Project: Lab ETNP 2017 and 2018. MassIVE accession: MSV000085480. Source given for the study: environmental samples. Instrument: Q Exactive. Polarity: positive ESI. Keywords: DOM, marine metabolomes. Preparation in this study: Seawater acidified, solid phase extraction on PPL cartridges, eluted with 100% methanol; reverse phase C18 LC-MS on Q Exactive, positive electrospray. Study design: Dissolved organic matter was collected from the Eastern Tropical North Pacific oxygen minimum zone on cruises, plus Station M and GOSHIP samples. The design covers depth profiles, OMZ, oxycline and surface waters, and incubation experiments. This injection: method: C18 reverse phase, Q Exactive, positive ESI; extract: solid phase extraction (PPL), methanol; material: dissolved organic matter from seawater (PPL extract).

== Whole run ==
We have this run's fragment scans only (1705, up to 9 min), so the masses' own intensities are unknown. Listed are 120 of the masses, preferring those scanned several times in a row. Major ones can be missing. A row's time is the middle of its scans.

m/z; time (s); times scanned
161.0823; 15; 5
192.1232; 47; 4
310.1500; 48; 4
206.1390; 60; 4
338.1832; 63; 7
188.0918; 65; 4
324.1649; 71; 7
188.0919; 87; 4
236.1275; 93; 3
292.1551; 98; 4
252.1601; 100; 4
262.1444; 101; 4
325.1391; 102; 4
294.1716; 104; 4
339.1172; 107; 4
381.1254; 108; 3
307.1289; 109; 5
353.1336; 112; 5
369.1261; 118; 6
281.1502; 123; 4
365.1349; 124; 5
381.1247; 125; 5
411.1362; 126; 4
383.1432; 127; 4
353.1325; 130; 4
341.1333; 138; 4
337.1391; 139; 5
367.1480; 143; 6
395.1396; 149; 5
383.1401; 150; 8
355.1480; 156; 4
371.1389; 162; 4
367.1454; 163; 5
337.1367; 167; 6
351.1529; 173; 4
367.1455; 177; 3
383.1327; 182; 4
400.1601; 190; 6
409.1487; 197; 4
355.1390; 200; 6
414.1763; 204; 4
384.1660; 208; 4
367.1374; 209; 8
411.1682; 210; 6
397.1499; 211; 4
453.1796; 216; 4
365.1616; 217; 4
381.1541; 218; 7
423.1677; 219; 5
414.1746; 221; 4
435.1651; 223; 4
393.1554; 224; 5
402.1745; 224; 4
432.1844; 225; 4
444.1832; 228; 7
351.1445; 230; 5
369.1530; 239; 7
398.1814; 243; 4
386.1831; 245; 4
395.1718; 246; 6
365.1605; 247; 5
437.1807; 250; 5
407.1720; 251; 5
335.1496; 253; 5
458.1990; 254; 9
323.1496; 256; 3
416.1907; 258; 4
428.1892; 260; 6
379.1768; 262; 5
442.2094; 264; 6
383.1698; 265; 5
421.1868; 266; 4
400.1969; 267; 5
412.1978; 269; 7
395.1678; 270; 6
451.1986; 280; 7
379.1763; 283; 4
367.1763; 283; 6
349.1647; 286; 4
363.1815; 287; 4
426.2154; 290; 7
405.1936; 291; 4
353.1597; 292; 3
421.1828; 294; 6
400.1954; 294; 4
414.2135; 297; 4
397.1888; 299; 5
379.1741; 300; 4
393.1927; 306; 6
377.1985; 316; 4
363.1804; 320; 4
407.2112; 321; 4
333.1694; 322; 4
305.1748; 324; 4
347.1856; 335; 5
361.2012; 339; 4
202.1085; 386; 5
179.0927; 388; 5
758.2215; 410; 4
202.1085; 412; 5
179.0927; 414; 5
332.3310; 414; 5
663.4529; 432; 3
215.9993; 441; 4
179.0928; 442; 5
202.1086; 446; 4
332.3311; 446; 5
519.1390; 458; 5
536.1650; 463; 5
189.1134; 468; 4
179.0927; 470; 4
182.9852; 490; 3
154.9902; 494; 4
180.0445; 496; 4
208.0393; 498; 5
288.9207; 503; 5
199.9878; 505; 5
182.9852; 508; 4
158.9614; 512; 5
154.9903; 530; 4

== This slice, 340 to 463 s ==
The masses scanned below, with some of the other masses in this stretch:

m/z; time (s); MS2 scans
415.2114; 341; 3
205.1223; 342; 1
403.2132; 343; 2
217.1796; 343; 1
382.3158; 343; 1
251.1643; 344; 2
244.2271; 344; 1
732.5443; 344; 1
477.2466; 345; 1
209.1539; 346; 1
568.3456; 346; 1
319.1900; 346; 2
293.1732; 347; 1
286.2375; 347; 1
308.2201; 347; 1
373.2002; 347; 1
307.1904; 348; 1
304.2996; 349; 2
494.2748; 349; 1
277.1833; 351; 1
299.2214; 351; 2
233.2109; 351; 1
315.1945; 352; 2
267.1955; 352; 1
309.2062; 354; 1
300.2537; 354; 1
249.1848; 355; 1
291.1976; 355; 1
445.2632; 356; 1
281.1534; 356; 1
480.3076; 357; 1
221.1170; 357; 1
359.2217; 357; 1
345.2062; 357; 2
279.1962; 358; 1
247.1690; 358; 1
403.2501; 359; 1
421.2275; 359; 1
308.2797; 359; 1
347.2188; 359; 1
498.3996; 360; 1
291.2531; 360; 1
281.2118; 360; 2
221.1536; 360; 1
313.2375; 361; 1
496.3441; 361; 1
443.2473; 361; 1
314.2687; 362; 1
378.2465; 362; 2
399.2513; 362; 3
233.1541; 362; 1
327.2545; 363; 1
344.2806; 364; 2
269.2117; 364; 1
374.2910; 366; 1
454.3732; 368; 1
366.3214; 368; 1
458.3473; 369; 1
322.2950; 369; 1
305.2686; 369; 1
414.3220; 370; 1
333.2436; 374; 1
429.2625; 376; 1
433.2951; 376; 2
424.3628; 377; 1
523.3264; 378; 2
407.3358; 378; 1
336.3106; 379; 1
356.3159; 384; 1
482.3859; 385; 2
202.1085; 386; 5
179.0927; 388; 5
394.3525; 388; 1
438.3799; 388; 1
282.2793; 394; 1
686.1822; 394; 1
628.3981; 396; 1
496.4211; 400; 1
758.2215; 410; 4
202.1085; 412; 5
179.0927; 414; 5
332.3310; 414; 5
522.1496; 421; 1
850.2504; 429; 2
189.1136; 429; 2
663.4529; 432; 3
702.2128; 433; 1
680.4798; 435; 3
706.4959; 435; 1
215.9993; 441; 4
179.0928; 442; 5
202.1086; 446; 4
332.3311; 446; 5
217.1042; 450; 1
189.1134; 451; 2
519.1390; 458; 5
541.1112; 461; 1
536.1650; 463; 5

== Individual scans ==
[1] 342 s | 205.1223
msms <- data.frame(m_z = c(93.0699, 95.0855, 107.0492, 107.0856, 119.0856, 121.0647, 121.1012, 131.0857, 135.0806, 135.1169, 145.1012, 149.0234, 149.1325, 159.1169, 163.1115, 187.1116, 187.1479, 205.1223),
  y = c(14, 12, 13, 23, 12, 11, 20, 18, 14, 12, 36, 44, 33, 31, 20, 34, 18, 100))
The ion is C13H17O2+. (p = 0.99).
Annotated peaks: 93.0699 C7H9+; 95.0855 C7H11+; 107.0492 C7H7O+; 107.0856 C8H11+; 119.0856 C9H11+; 121.0647 C8H9O+; 121.1012 C9H13+; 131.0857 C10H11+; 135.0806 C9H11O+; 135.1169 C10H15+; 145.1012 C11H13+; 149.1325 C11H17+; 159.1169 C12H15+; 163.1115 C11H15O+; 187.1116 C13H15O+; 205.1223 C13H17O2+ (precursor)

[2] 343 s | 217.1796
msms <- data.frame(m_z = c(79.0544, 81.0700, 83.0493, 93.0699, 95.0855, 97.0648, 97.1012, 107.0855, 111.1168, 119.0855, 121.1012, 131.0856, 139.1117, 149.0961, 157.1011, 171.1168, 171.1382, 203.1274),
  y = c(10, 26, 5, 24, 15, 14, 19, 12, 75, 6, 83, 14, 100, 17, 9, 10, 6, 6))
Likely formula C12H24O3 ([M+H]+, ion C12H25O3+). (p = 0.97).
Annotated peaks: 79.0544 C6H7+; 81.0700 C6H9+; 83.0493 C5H7O+; 93.0699 C7H9+; 95.0855 C7H11+; 97.0648 C6H9O+; 97.1012 C7H13+; 107.0855 C8H11+; 111.1168 C8H15+; 119.0855 C9H11+; 121.1012 C9H13+; 139.1117 C9H15O+; 171.1382 C10H19O2+

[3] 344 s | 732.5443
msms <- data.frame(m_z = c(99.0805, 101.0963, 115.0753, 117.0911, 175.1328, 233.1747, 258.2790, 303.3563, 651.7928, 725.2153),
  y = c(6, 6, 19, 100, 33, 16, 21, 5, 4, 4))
The ion is C36H78NO13+. (p = 0.97). Likely class: Organooxygen compounds.
Annotated peaks: 99.0805 C6H11O+; 101.0963 C6H13O+; 115.0753 C6H11O2+; 117.0911 C6H13O2+; 175.1328 C9H19O3+; 233.1747 C12H25O4+; 258.2790 C16H36NO+

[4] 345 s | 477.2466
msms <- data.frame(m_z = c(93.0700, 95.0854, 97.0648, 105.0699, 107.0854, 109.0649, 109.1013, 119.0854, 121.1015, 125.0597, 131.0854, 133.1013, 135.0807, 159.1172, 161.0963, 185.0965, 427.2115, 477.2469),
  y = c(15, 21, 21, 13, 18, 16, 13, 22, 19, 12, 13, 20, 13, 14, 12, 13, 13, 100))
Ion formula probably C26H37O8+. (p = 0.66).
Annotated peaks: 93.0700 C7H9+; 95.0854 C7H11+; 97.0648 C6H9O+; 105.0699 C8H9+; 107.0854 C8H11+; 109.0649 C7H9O+; 109.1013 C8H13+; 119.0854 C9H11+; 121.1015 C9H13+; 125.0597 C7H9O2+; 131.0854 C10H11+; 133.1013 C10H13+; 135.0807 C9H11O+; 159.1172 C12H15+; 161.0963 C11H13O+; 185.0965 C13H13O+; 427.2115 C25H31O6+; 477.2469 C26H37O8+ (precursor)

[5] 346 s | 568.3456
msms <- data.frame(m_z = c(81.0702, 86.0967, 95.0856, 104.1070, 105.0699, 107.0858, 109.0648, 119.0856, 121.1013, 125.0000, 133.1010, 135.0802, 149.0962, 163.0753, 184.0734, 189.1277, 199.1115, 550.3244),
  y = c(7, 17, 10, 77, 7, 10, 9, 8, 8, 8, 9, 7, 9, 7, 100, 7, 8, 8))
Fragments with one fitting formula: 149.0962 C10H13O+, 135.0802 C9H11O+, 133.1010 C10H13+, 121.1013 C9H13+, 119.0856 C9H11+, 109.0648 C7H9O+, 107.0858 C8H11+, 105.0699 C8H9+, 104.1070 C5H14NO+, 95.0856 C7H11+, 86.0967 C5H12N+, 81.0702 C6H9+. Often a marker: 104.1070 (choline); isomers are possible. Formula candidates: C28H51NNaO9+, score 0.21; C34H50NO4S+, score 0.13; C30H50NO9+, score 0.08. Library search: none.

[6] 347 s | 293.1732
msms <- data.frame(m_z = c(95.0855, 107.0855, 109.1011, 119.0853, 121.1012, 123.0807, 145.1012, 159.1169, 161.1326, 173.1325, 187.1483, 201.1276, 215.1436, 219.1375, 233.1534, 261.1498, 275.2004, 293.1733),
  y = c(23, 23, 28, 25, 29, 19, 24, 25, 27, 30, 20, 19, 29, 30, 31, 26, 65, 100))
The ion is C17H25O4+. (p = 1.00).
Annotated peaks: 95.0855 C7H11+; 107.0855 C8H11+; 109.1011 C8H13+; 119.0853 C9H11+; 121.1012 C9H13+; 123.0807 C8H11O+; 145.1012 C11H13+; 159.1169 C12H15+; 161.1326 C12H17+; 173.1325 C13H17+; 187.1483 C14H19+; 201.1276 C14H17O+; 215.1436 C15H19O+; 219.1375 C14H19O2+; 233.1534 C15H21O2+; 293.1733 C17H25O4+ (precursor)

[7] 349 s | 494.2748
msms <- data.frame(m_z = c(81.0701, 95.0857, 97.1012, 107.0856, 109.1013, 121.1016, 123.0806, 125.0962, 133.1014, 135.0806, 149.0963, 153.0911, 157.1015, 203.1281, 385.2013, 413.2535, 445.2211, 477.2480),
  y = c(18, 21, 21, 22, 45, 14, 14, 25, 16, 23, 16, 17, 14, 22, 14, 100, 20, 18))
Likely formula C26H36O8 ([M+NH4]+, ion C26H40NO8+). (p = 0.96).
Annotated peaks: 81.0701 C6H9+; 95.0857 C7H11+; 97.1012 C7H13+; 107.0856 C8H11+; 109.1013 C8H13+; 121.1016 C9H13+; 123.0806 C8H11O+; 125.0962 C8H13O+; 133.1014 C10H13+; 135.0806 C9H11O+; 149.0963 C10H13O+; 153.0911 C9H13O2+; 157.1015 C12H13+; 203.1281 C10H19O4+; 385.2013 C23H29O5+; 413.2535 C22H37O7+; 445.2211 C25H33O7+; 477.2480 C26H37O8+

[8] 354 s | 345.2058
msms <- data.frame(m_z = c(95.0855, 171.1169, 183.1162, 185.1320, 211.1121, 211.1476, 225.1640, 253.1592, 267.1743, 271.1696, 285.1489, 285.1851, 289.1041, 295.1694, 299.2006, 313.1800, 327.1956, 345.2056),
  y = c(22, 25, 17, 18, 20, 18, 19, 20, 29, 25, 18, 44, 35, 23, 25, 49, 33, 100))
The ion is C21H29O4+. (p = 1.00).
Annotated peaks: 95.0855 C7H11+; 171.1169 C13H15+; 183.1162 C14H15+; 185.1320 C14H17+; 211.1121 C15H15O+; 211.1476 C16H19+; 225.1640 C17H21+; 253.1592 C18H21O+; 267.1743 C19H23O+; 271.1696 C18H23O2+; 285.1489 C18H21O3+; 285.1851 C19H25O2+; 295.1694 C20H23O2+; 299.2006 C20H27O2+; 313.1800 C20H25O3+; 327.1956 C21H27O3+; 345.2056 C21H29O4+ (precursor)

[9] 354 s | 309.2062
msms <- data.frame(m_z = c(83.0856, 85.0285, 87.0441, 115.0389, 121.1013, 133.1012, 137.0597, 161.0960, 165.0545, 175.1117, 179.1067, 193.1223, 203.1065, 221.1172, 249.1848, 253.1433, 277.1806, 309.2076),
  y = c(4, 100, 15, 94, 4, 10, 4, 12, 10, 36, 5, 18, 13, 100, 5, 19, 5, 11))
The ion is C18H29O4+. (p = 0.97).
Annotated peaks: 83.0856 C6H11+; 85.0285 C4H5O2+; 87.0441 C4H7O2+; 115.0389 C5H7O3+; 121.1013 C9H13+; 133.1012 C10H13+; 137.0597 C8H9O2+; 161.0960 C11H13O+; 165.0545 C9H9O3+; 175.1117 C12H15O+; 179.1067 C11H15O2+; 193.1223 C12H17O2+; 221.1172 C13H17O3+; 249.1848 C16H25O2+; 253.1433 C14H21O4+; 277.1806 C17H25O3+; 309.2076 C18H29O4+ (precursor)

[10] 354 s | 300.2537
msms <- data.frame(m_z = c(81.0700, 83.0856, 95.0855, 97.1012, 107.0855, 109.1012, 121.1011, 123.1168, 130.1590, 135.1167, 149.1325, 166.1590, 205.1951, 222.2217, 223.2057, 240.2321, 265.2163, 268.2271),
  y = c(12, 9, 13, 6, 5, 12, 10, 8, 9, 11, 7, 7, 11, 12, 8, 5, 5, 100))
The ion is C17H34NO3+. (p = 1.00).
Annotated peaks: 81.0700 C6H9+; 83.0856 C6H11+; 95.0855 C7H11+; 97.1012 C7H13+; 107.0855 C8H11+; 109.1012 C8H13+; 121.1011 C9H13+; 123.1168 C9H15+; 130.1590 C8H20N+; 135.1167 C10H15+; 149.1325 C11H17+; 166.1590 C11H20N+; 205.1951 C15H25+; 222.2217 C15H28N+; 223.2057 C15H27O+; 240.2321 C15H30NO+; 265.2163 C17H29O2+; 268.2271 C16H30NO2+

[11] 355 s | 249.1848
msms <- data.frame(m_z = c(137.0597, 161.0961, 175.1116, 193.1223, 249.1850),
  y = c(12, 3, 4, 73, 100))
The ion is C16H25O2+. (p = 1.00).
Annotated peaks: 137.0597 C8H9O2+; 175.1116 C12H15O+; 193.1223 C12H17O2+; 249.1850 C16H25O2+ (precursor)

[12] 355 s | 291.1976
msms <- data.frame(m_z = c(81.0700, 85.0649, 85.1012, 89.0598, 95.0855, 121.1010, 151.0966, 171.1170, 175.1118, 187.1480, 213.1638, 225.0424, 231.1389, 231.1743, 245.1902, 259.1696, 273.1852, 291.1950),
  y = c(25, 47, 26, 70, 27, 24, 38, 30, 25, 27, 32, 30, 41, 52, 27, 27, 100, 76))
Ion formula probably C18H27O3+. (p = 0.80).
Annotated peaks: 81.0700 C6H9+; 85.0649 C5H9O+; 85.1012 C6H13+; 95.0855 C7H11+; 121.1010 C9H13+; 171.1170 C13H15+; 175.1118 C12H15O+; 187.1480 C14H19+; 213.1638 C16H21+; 231.1389 C15H19O2+; 231.1743 C16H23O+; 245.1902 C17H25O+; 259.1696 C17H23O2+; 273.1852 C18H25O2+; 291.1950 C18H27O3+ (precursor)

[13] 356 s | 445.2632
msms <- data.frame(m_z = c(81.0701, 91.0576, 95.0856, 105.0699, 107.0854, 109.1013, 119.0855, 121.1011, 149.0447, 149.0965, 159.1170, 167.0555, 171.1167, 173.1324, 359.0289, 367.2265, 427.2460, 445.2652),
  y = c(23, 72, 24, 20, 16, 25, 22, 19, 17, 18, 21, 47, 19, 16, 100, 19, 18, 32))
Fragments with one fitting formula: 173.1324 C13H17+, 171.1167 C13H15+, 159.1170 C12H15+, 149.0965 C10H13O+, 149.0447 C5H9O5+, 121.1011 C9H13+, 119.0855 C9H11+, 109.1013 C8H13+, 107.0854 C8H11+, 105.0699 C8H9+, 95.0856 C7H11+, 81.0701 C6H9+. Formula: undetermined. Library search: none.

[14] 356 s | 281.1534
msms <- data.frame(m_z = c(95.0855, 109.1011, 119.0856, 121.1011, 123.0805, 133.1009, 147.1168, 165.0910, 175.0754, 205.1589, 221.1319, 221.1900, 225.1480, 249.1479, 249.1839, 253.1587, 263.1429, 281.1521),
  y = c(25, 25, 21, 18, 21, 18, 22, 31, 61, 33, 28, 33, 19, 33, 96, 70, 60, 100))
Likely formula C19H20O2 ([M+H]+, ion C19H21O2+). (p = 0.81).
Annotated peaks: 95.0855 C7H11+; 109.1011 C8H13+; 119.0856 C9H11+; 121.1011 C9H13+; 123.0805 C8H11O+; 133.1009 C10H13+; 147.1168 C11H15+; 165.0910 C10H13O2+; 175.0754 C11H11O2+; 221.1319 C17H17+; 253.1587 C18H21O+; 263.1429 C19H19O+; 281.1521 C19H21O2+ (precursor)

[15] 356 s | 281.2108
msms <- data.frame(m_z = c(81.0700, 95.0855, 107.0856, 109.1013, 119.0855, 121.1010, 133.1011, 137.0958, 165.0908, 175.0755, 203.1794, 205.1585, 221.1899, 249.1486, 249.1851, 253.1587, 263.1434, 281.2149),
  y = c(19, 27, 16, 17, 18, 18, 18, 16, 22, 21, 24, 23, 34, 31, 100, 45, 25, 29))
The ion is C17H29O3+. (p = 1.00).
Annotated peaks: 81.0700 C6H9+; 95.0855 C7H11+; 107.0856 C8H11+; 109.1013 C8H13+; 119.0855 C9H11+; 121.1010 C9H13+; 133.1011 C10H13+; 137.0958 C9H13O+; 165.0908 C10H13O2+; 203.1794 C15H23+; 205.1585 C14H21O+; 221.1899 C15H25O+; 249.1851 C16H25O2+

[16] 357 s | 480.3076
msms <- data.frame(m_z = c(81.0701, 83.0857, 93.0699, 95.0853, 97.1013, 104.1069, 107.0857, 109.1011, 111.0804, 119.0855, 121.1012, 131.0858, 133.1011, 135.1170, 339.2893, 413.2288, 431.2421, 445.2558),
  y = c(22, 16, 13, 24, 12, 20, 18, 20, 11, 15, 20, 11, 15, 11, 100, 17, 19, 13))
lysophosphatidylethanolamine; LPE 18:1; C23H46NO7P; [M+H]+.
Annotated peaks: 81.0701 C6H9+; 83.0857 C6H11+; 93.0699 C7H9+; 95.0853 C7H11+; 97.1013 C7H13+; 107.0857 C8H11+; 109.1011 C8H13+; 111.0804 C7H11O+; 119.0855 C9H11+; 121.1012 C9H13+; 131.0858 C10H11+; 133.1011 C10H13+; 135.1170 C10H15+; 339.2893 C21H39O3+

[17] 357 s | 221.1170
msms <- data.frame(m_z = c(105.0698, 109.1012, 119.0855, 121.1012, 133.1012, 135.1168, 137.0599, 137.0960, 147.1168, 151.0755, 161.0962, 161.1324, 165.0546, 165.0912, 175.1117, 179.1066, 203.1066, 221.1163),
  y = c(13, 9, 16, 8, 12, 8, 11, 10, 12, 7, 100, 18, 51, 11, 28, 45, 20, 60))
The ion is C13H17O3+. (p = 1.00).
Annotated peaks: 105.0698 C8H9+; 109.1012 C8H13+; 119.0855 C9H11+; 121.1012 C9H13+; 133.1012 C10H13+; 135.1168 C10H15+; 137.0599 C8H9O2+; 137.0960 C9H13O+; 147.1168 C11H15+; 151.0755 C9H11O2+; 161.0962 C11H13O+; 165.0546 C9H9O3+; 165.0912 C10H13O2+; 175.1117 C12H15O+; 179.1066 C11H15O2+; 203.1066 C13H15O2+; 221.1163 C13H17O3+ (precursor)

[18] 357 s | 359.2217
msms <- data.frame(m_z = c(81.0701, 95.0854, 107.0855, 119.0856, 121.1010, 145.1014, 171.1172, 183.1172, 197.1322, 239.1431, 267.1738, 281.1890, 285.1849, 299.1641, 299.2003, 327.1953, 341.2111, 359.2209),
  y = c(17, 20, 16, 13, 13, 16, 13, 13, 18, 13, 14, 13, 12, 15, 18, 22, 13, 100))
The ion is C22H31O4+. (p = 0.99).
Annotated peaks: 81.0701 C6H9+; 95.0854 C7H11+; 107.0855 C8H11+; 119.0856 C9H11+; 121.1010 C9H13+; 145.1014 C11H13+; 171.1172 C13H15+; 183.1172 C14H15+; 197.1322 C15H17+; 239.1431 C17H19O+; 267.1738 C19H23O+; 281.1890 C20H25O+; 285.1849 C19H25O2+; 299.1641 C19H23O3+; 299.2003 C20H27O2+; 327.1953 C21H27O3+; 341.2111 C22H29O3+; 359.2209 C22H31O4+ (precursor)

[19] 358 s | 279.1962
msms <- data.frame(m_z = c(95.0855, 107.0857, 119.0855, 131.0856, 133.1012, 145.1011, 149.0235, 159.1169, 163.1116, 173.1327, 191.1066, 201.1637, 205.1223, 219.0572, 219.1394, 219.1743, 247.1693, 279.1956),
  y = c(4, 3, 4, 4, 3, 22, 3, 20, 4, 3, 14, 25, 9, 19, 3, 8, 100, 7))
The ion is C17H27O3+. (p = 1.00).
Annotated peaks: 119.0855 C9H11+; 131.0856 C10H11+; 145.1011 C11H13+; 159.1169 C12H15+; 163.1116 C11H15O+; 191.1066 C12H15O2+; 201.1637 C15H21+; 205.1223 C13H17O2+; 219.1743 C15H23O+; 247.1693 C16H23O2+; 279.1956 C17H27O3+ (precursor)

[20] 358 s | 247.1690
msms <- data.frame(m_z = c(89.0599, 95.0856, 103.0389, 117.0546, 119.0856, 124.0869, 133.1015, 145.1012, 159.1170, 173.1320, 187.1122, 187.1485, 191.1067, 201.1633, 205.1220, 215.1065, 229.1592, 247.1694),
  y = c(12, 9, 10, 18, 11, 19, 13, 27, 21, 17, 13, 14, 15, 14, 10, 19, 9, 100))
The ion is C16H23O2+. (p = 1.00).
Annotated peaks: 95.0856 C7H11+; 119.0856 C9H11+; 133.1015 C10H13+; 145.1012 C11H13+; 159.1170 C12H15+; 173.1320 C13H17+; 187.1122 C13H15O+; 187.1485 C14H19+; 191.1067 C12H15O2+; 201.1633 C15H21+; 205.1220 C13H17O2+; 229.1592 C16H21O+; 247.1694 C16H23O2+ (precursor)

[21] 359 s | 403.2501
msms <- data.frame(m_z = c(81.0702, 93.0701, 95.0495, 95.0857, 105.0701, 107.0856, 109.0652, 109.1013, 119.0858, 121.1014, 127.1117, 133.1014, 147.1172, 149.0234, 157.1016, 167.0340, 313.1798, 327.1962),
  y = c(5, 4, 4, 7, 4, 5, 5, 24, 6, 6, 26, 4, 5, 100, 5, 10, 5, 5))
Fragments with one fitting formula: 157.1016 C12H13+, 127.1117 C8H15O+, 121.1014 C9H13+, 119.0858 C9H11+, 109.1013 C8H13+, 95.0857 C7H11+. Formula: undetermined. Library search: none.

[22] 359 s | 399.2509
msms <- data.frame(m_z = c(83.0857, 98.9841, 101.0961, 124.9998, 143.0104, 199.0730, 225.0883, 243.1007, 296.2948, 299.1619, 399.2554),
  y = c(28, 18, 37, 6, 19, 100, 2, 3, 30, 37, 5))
Level 3: C18H39O7P | [M+H]+ | Tri(butoxyethyl)phosphate or isomer | CCCCOCCOP(=O)(OCCOCCCC)OCCOCCCC. (Organic acids and derivatives > Organic phosphoric acids and derivatives).
Annotated peaks: 83.0857 C6H11+; 98.9841 H4O4P+; 101.0961 C6H13O+; 124.9998 C2H6O4P+; 143.0104 C2H8O5P+; 199.0730 C6H16O5P+; 225.0883 C8H18O5P+; 299.1619 C12H28O6P+; 399.2554 C18H40O7P+ (precursor)

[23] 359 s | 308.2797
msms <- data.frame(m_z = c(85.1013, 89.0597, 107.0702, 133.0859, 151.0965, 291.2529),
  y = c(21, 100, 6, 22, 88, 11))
[M+NH4]+ of C16H34O4; a weak lead is 2-[2-(2-decoxyethoxy)ethoxy]ethanol, CCCCCCCCCCOCCOCCOCCO or something close to it. (p = 0.56). Likely class: Organooxygen compounds.
Annotated peaks: 85.1013 C6H13+; 107.0702 C4H11O3+; 151.0965 C6H15O4+; 291.2529 C16H35O4+

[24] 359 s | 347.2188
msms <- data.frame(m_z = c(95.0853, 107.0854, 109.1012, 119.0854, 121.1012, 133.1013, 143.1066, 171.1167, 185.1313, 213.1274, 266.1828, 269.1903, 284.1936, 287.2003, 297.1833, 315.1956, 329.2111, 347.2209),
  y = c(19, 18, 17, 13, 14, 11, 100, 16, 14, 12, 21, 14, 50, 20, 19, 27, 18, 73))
Ion formula probably C21H31O4+. (p = 0.80).
Annotated peaks: 95.0853 C7H11+; 107.0854 C8H11+; 109.1012 C8H13+; 119.0854 C9H11+; 121.1012 C9H13+; 133.1013 C10H13+; 143.1066 C8H15O2+; 171.1167 C13H15+; 213.1274 C15H17O+; 269.1903 C19H25O+; 287.2003 C19H27O2+; 315.1956 C20H27O3+; 329.2111 C21H29O3+; 347.2209 C21H31O4+ (precursor)

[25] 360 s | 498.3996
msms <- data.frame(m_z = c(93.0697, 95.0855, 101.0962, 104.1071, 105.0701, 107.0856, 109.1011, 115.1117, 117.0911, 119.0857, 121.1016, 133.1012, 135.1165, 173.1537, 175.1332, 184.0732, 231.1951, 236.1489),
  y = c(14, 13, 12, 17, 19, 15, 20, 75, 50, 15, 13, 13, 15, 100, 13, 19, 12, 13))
Likely formula C25H52O8 ([M+NH4]+, ion C25H56NO8+). (p = 0.91). Likely class: Organooxygen compounds.
Annotated peaks: 93.0697 C7H9+; 95.0855 C7H11+; 101.0962 C6H13O+; 105.0701 C8H9+; 107.0856 C8H11+; 109.1011 C8H13+; 115.1117 C7H15O+; 117.0911 C6H13O2+; 119.0857 C9H11+; 121.1016 C9H13+; 133.1012 C10H13+; 135.1165 C10H15+; 173.1537 C10H21O2+; 175.1332 C9H19O3+; 231.1951 C13H27O3+; 236.1489 C10H22NO5+
Chance of each structure for C25H52O8 [M+NH4]+: CCCCOCC(C)OCC(C)OCC(C)OCC(C)OCC(C)OCC(C)OCC(C)O, p=0.29; CC(C)COC(C)COC(C)COC(C)COC(C)COC(C)COC(C)COC(C)CO, p=0.05; CCCCOC(C)COC(C)COC(C)COC(C)COC(C)COC(C)COC(C)CO, p=0.04; not listed, p=0.62

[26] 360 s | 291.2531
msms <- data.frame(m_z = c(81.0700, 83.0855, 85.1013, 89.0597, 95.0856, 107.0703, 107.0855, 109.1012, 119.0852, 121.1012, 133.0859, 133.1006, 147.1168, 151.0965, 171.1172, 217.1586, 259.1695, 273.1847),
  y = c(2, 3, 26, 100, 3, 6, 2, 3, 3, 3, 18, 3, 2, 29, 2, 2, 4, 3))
Elutes with scan 23, and together they fit one molecule, C16H34O4, as [M+NH4]+ there and [M+H]+ here. The ion is then C16H35O4+.
Annotated peaks: 85.1013 C6H13+; 107.0703 C4H11O3+; 151.0965 C6H15O4+

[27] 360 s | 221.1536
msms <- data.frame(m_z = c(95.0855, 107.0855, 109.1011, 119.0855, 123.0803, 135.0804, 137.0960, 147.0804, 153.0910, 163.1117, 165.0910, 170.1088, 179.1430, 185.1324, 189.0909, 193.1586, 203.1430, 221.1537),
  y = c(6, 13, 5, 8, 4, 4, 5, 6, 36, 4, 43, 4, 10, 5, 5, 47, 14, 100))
The ion is C14H21O2+. (p = 1.00).
Annotated peaks: 95.0855 C7H11+; 107.0855 C8H11+; 109.1011 C8H13+; 119.0855 C9H11+; 123.0803 C8H11O+; 135.0804 C9H11O+; 137.0960 C9H13O+; 147.0804 C10H11O+; 153.0910 C9H13O2+; 163.1117 C11H15O+; 165.0910 C10H13O2+; 179.1430 C12H19O+; 185.1324 C14H17+; 193.1586 C13H21O+; 203.1430 C14H19O+; 221.1537 C14H21O2+ (precursor)

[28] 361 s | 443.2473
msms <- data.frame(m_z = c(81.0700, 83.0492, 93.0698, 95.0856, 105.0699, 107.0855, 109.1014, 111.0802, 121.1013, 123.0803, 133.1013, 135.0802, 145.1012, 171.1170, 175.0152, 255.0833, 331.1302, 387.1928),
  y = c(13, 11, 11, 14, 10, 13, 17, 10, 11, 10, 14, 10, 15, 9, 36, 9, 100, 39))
Fragments with one fitting formula: 171.1170 C13H15+, 145.1012 C11H13+, 133.1013 C10H13+, 123.0803 C8H11O+, 121.1013 C9H13+, 111.0802 C7H11O+, 109.1014 C8H13+, 107.0855 C8H11+, 105.0699 C8H9+, 95.0856 C7H11+, 93.0698 C7H9+, 83.0492 C5H7O+, 81.0700 C6H9+. Formula: undetermined. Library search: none.

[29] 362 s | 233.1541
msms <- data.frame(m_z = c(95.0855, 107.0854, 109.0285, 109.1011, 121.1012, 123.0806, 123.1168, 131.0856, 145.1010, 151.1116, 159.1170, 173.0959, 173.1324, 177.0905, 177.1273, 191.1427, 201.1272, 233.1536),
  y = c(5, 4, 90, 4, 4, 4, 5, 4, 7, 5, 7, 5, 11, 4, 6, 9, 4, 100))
The ion is C15H21O2+. (p = 1.00).
Annotated peaks: 95.0855 C7H11+; 107.0854 C8H11+; 109.0285 C6H5O2+; 109.1011 C8H13+; 121.1012 C9H13+; 123.1168 C9H15+; 145.1010 C11H13+; 151.1116 C10H15O+; 159.1170 C12H15+; 173.0959 C12H13O+; 173.1324 C13H17+; 177.0905 C11H13O2+; 177.1273 C12H17O+; 191.1427 C13H19O+; 201.1272 C14H17O+; 233.1536 C15H21O2+ (precursor)

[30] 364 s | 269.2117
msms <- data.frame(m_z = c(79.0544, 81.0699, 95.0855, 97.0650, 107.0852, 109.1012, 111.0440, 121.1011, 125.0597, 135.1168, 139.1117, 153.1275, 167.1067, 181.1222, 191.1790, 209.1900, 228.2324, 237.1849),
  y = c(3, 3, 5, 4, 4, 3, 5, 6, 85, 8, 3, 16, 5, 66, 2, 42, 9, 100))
The ion is C16H29O3+. (p = 0.99).
Annotated peaks: 95.0855 C7H11+; 107.0852 C8H11+; 111.0440 C6H7O2+; 121.1011 C9H13+; 125.0597 C7H9O2+; 135.1168 C10H15+; 153.1275 C10H17O+; 167.1067 C10H15O2+; 181.1222 C11H17O2+; 209.1900 C14H25O+; 237.1849 C15H25O2+

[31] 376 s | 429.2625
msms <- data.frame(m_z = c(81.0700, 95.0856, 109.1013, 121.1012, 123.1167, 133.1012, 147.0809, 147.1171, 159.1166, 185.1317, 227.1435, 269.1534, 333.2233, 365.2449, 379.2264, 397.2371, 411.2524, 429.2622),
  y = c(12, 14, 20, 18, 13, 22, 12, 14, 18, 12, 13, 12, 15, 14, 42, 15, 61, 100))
The ion is C26H37O5+. (p = 0.99).
Annotated peaks: 81.0700 C6H9+; 95.0856 C7H11+; 109.1013 C8H13+; 121.1012 C9H13+; 123.1167 C9H15+; 133.1012 C10H13+; 147.0809 C10H11O+; 147.1171 C11H15+; 159.1166 C12H15+; 185.1317 C14H17+; 227.1435 C16H19O+; 269.1534 C18H21O2+; 379.2264 C25H31O3+; 397.2371 C25H33O4+; 411.2524 C26H35O4+; 429.2622 C26H37O5+ (precursor)

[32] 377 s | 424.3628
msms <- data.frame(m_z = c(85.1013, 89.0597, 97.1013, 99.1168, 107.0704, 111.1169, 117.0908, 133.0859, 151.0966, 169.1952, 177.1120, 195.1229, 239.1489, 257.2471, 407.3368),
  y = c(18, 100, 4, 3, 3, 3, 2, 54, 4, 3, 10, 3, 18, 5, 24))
[M+NH4]+ of C22H46O6; probably Laureth-5, CCCCCCCCCCCCOCCOCCOCCOCCOCCO or a near isomer. (p = 0.82). Likely class: Organooxygen compounds.
Annotated peaks: 85.1013 C6H13+; 151.0966 C6H15O4+; 239.1489 C10H23O6+; 407.3368 C22H47O6+

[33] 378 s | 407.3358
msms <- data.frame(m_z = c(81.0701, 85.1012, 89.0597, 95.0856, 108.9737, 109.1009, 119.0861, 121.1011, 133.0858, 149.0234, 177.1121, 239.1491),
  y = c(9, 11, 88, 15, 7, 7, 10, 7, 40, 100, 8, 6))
Elutes with scan 32, and together they fit one molecule, C22H46O6, as [M+NH4]+ there and [M+H]+ here. The ion is then C22H47O6+.
Annotated peaks: 81.0701 C6H9+; 85.1012 C6H13+; 95.0856 C7H11+; 109.1009 C8H13+; 119.0861 C9H11+; 121.1011 C9H13+; 239.1491 C10H23O6+

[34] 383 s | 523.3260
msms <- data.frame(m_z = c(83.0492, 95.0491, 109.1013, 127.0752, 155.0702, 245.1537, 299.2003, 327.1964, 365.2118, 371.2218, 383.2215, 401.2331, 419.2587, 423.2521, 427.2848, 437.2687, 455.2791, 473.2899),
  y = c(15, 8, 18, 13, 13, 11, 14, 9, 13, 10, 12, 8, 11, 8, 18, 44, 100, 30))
Likely formula C29H46O8 ([M+H]+, ion C29H47O8+). (p = 0.89).
Annotated peaks: 83.0492 C5H7O+; 95.0491 C6H7O+; 109.1013 C8H13+; 127.0752 C7H11O2+; 155.0702 C8H11O3+; 245.1537 C16H21O2+; 299.2003 C20H27O2+; 419.2587 C28H35O3+; 423.2521 C27H35O4+; 427.2848 C27H39O4+; 437.2687 C28H37O4+; 455.2791 C28H39O5+; 473.2899 C28H41O6+

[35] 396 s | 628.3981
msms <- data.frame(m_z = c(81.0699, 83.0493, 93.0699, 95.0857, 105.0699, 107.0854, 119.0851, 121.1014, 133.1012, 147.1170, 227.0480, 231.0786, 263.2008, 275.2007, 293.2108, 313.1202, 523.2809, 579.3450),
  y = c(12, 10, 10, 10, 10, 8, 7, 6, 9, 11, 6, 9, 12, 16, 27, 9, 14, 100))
Fragments with one fitting formula: 147.1170 C11H15+, 133.1012 C10H13+, 121.1014 C9H13+, 119.0851 C9H11+, 107.0854 C8H11+, 105.0699 C8H9+, 95.0857 C7H11+, 93.0699 C7H9+, 83.0493 C5H7O+, 81.0699 C6H9+. Formula: undetermined. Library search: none.

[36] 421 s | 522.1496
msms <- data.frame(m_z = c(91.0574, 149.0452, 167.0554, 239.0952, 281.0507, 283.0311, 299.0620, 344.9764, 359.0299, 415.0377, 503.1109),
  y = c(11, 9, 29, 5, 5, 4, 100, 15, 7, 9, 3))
Reads as siloxane background ion. (p = 0.95)

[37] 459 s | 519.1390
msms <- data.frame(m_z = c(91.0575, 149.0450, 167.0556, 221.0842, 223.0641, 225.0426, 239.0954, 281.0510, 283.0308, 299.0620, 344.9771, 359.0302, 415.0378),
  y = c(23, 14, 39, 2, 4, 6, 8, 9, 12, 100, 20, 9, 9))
Reads as siloxane background ion. (p = 0.95)

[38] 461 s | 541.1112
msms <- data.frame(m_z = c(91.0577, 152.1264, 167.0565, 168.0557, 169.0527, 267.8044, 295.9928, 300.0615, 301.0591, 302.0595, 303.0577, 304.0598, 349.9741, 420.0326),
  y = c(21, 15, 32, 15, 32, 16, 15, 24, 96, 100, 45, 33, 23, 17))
Fragments with one fitting formula: 168.0557 C10H6N3+, 167.0565 C6H7N4O2+. Formula: undetermined. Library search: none.

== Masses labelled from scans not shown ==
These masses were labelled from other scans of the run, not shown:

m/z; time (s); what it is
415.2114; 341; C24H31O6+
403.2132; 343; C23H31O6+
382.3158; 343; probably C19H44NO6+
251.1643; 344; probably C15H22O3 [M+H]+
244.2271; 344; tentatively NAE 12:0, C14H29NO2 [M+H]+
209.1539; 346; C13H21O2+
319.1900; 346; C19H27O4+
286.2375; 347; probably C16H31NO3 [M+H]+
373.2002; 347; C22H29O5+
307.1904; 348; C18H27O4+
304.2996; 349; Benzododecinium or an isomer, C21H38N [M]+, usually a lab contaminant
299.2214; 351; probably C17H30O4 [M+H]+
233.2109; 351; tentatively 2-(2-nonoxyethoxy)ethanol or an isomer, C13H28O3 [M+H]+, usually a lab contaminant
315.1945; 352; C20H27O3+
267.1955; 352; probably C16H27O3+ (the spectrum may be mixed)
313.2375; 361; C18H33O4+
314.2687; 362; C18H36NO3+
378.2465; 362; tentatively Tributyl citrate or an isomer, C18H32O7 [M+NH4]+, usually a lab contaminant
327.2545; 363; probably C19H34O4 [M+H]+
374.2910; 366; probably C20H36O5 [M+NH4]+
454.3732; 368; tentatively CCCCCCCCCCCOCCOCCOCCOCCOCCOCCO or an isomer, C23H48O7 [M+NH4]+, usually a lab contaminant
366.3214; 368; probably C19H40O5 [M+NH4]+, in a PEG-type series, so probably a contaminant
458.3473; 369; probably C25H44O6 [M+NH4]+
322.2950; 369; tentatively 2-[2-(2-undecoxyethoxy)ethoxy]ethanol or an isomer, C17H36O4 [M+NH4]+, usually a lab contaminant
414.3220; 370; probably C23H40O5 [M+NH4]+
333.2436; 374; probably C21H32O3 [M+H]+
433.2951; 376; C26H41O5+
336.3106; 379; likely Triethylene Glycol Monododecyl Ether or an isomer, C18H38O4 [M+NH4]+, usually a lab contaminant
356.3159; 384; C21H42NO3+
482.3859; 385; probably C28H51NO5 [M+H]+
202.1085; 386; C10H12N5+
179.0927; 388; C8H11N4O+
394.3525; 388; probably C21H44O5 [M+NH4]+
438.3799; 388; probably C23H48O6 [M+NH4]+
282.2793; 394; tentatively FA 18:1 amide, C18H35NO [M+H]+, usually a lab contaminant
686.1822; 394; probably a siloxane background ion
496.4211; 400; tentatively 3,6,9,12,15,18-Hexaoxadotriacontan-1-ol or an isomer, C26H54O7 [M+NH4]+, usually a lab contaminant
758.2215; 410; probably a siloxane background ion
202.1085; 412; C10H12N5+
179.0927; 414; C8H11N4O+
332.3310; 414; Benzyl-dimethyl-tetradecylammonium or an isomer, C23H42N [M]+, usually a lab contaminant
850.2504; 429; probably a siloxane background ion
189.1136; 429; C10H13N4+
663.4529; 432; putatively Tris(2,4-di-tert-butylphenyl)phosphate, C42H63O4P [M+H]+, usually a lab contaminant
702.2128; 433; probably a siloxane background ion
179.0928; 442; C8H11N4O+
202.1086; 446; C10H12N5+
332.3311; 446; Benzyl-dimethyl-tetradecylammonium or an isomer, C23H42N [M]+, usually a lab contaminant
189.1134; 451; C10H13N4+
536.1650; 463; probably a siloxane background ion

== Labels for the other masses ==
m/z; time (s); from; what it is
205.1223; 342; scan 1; C13H17O2+
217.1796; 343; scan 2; probably C12H24O3 [M+H]+
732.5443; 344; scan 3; C36H78NO13+
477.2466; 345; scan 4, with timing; probably [M+H]+ of the molecule that gives 494.2748 (C26H36O8)
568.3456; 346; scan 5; unknown
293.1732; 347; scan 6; C17H25O4+
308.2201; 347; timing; probably [M+Na]+ of the molecule that gives 286.2375 (C16H31NO3)
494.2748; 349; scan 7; probably C26H36O8 [M+NH4]+
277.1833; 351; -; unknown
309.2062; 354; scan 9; C18H29O4+
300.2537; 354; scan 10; C17H34NO3+
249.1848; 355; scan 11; C16H25O2+
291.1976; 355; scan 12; tentatively C18H27O3+
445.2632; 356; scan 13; unknown
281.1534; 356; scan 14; probably C19H20O2 [M+H]+
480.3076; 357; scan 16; LPE 18:1, C23H46NO7P [M+H]+
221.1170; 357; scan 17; C13H17O3+
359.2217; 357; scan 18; C22H31O4+
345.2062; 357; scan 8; C21H29O4+
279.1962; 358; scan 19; C17H27O3+
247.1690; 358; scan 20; C16H23O2+
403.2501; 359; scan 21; unknown
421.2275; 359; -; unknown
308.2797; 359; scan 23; tentatively 2-[2-(2-decoxyethoxy)ethoxy]ethanol or an isomer, C16H34O4 [M+NH4]+, usually a lab contaminant
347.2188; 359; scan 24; tentatively C21H31O4+
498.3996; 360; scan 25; probably C25H52O8 [M+NH4]+, in a PEG-type series, so probably a contaminant
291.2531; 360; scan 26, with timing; probably [M+H]+ of the molecule that gives 308.2797 (tentatively 2-[2-(2-decoxyethoxy)ethoxy]ethanol or an isomer), usually a lab contaminant
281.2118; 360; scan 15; C17H29O3+
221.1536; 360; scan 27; C14H21O2+
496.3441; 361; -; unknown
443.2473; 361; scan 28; unknown
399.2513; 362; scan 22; tentatively Tri(butoxyethyl)phosphate or an isomer, C18H39O7P [M+H]+, usually a lab contaminant
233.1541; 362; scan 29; C15H21O2+
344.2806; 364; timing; probably [M+NH4]+ of the molecule that gives 327.2545 (C19H34O4)
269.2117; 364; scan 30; C16H29O3+
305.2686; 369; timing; probably [M+H]+ of the molecule that gives 322.2950 (tentatively 2-[2-(2-undecoxyethoxy)ethoxy]ethanol or an isomer), usually a lab contaminant
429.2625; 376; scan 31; C26H37O5+
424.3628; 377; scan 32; likely Laureth-5 or an isomer, C22H46O6 [M+NH4]+, usually a lab contaminant
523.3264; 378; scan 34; probably C29H46O8 [M+H]+
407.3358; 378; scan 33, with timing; probably [M+H]+ of the molecule that gives 424.3628 (likely Laureth-5 or an isomer), usually a lab contaminant
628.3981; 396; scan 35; unknown
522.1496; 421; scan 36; probably a siloxane background ion
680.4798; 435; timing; probably [M+NH4]+ of the molecule that gives 663.4529 (putatively Tris(2,4-di-tert-butylphenyl)phosphate), usually a lab contaminant
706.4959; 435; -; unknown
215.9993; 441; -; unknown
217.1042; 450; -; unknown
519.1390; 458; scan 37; probably a siloxane background ion
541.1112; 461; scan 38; unknown

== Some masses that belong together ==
- At 347 s, 2 masses probably come from one molecule, C16H31NO3: 286.2375 [M+H]+ and 308.2201 [M+Na]+.
- At 349 s, 2 masses probably come from one molecule, C26H36O8: 494.2748 [M+NH4]+ and 477.2466 [M+H]+.
- At 359 s, 2 masses probably come from one molecule, tentatively 2-[2-(2-decoxyethoxy)ethoxy]ethanol or an isomer (C16H34O4), usually a lab contaminant: 308.2797 [M+NH4]+ and 291.2531 [M+H]+.
- At 363 s, 2 masses probably come from one molecule, C19H34O4: 327.2545 [M+H]+ and 344.2806 [M+NH4]+.
- At 369 s, 2 masses probably come from one molecule, tentatively 2-[2-(2-undecoxyethoxy)ethoxy]ethanol or an isomer (C17H36O4), usually a lab contaminant: 322.2950 [M+NH4]+ and 305.2686 [M+H]+.
- At 377 s, 2 masses probably come from one molecule, likely Laureth-5 or an isomer (C22H46O6), usually a lab contaminant: 424.3628 [M+NH4]+ and 407.3358 [M+H]+.
- At 432 s, 2 masses probably come from one molecule, putatively Tris(2,4-di-tert-butylphenyl)phosphate (C42H63O4P), usually a lab contaminant: 663.4529 [M+H]+ and 680.4798 [M+NH4]+.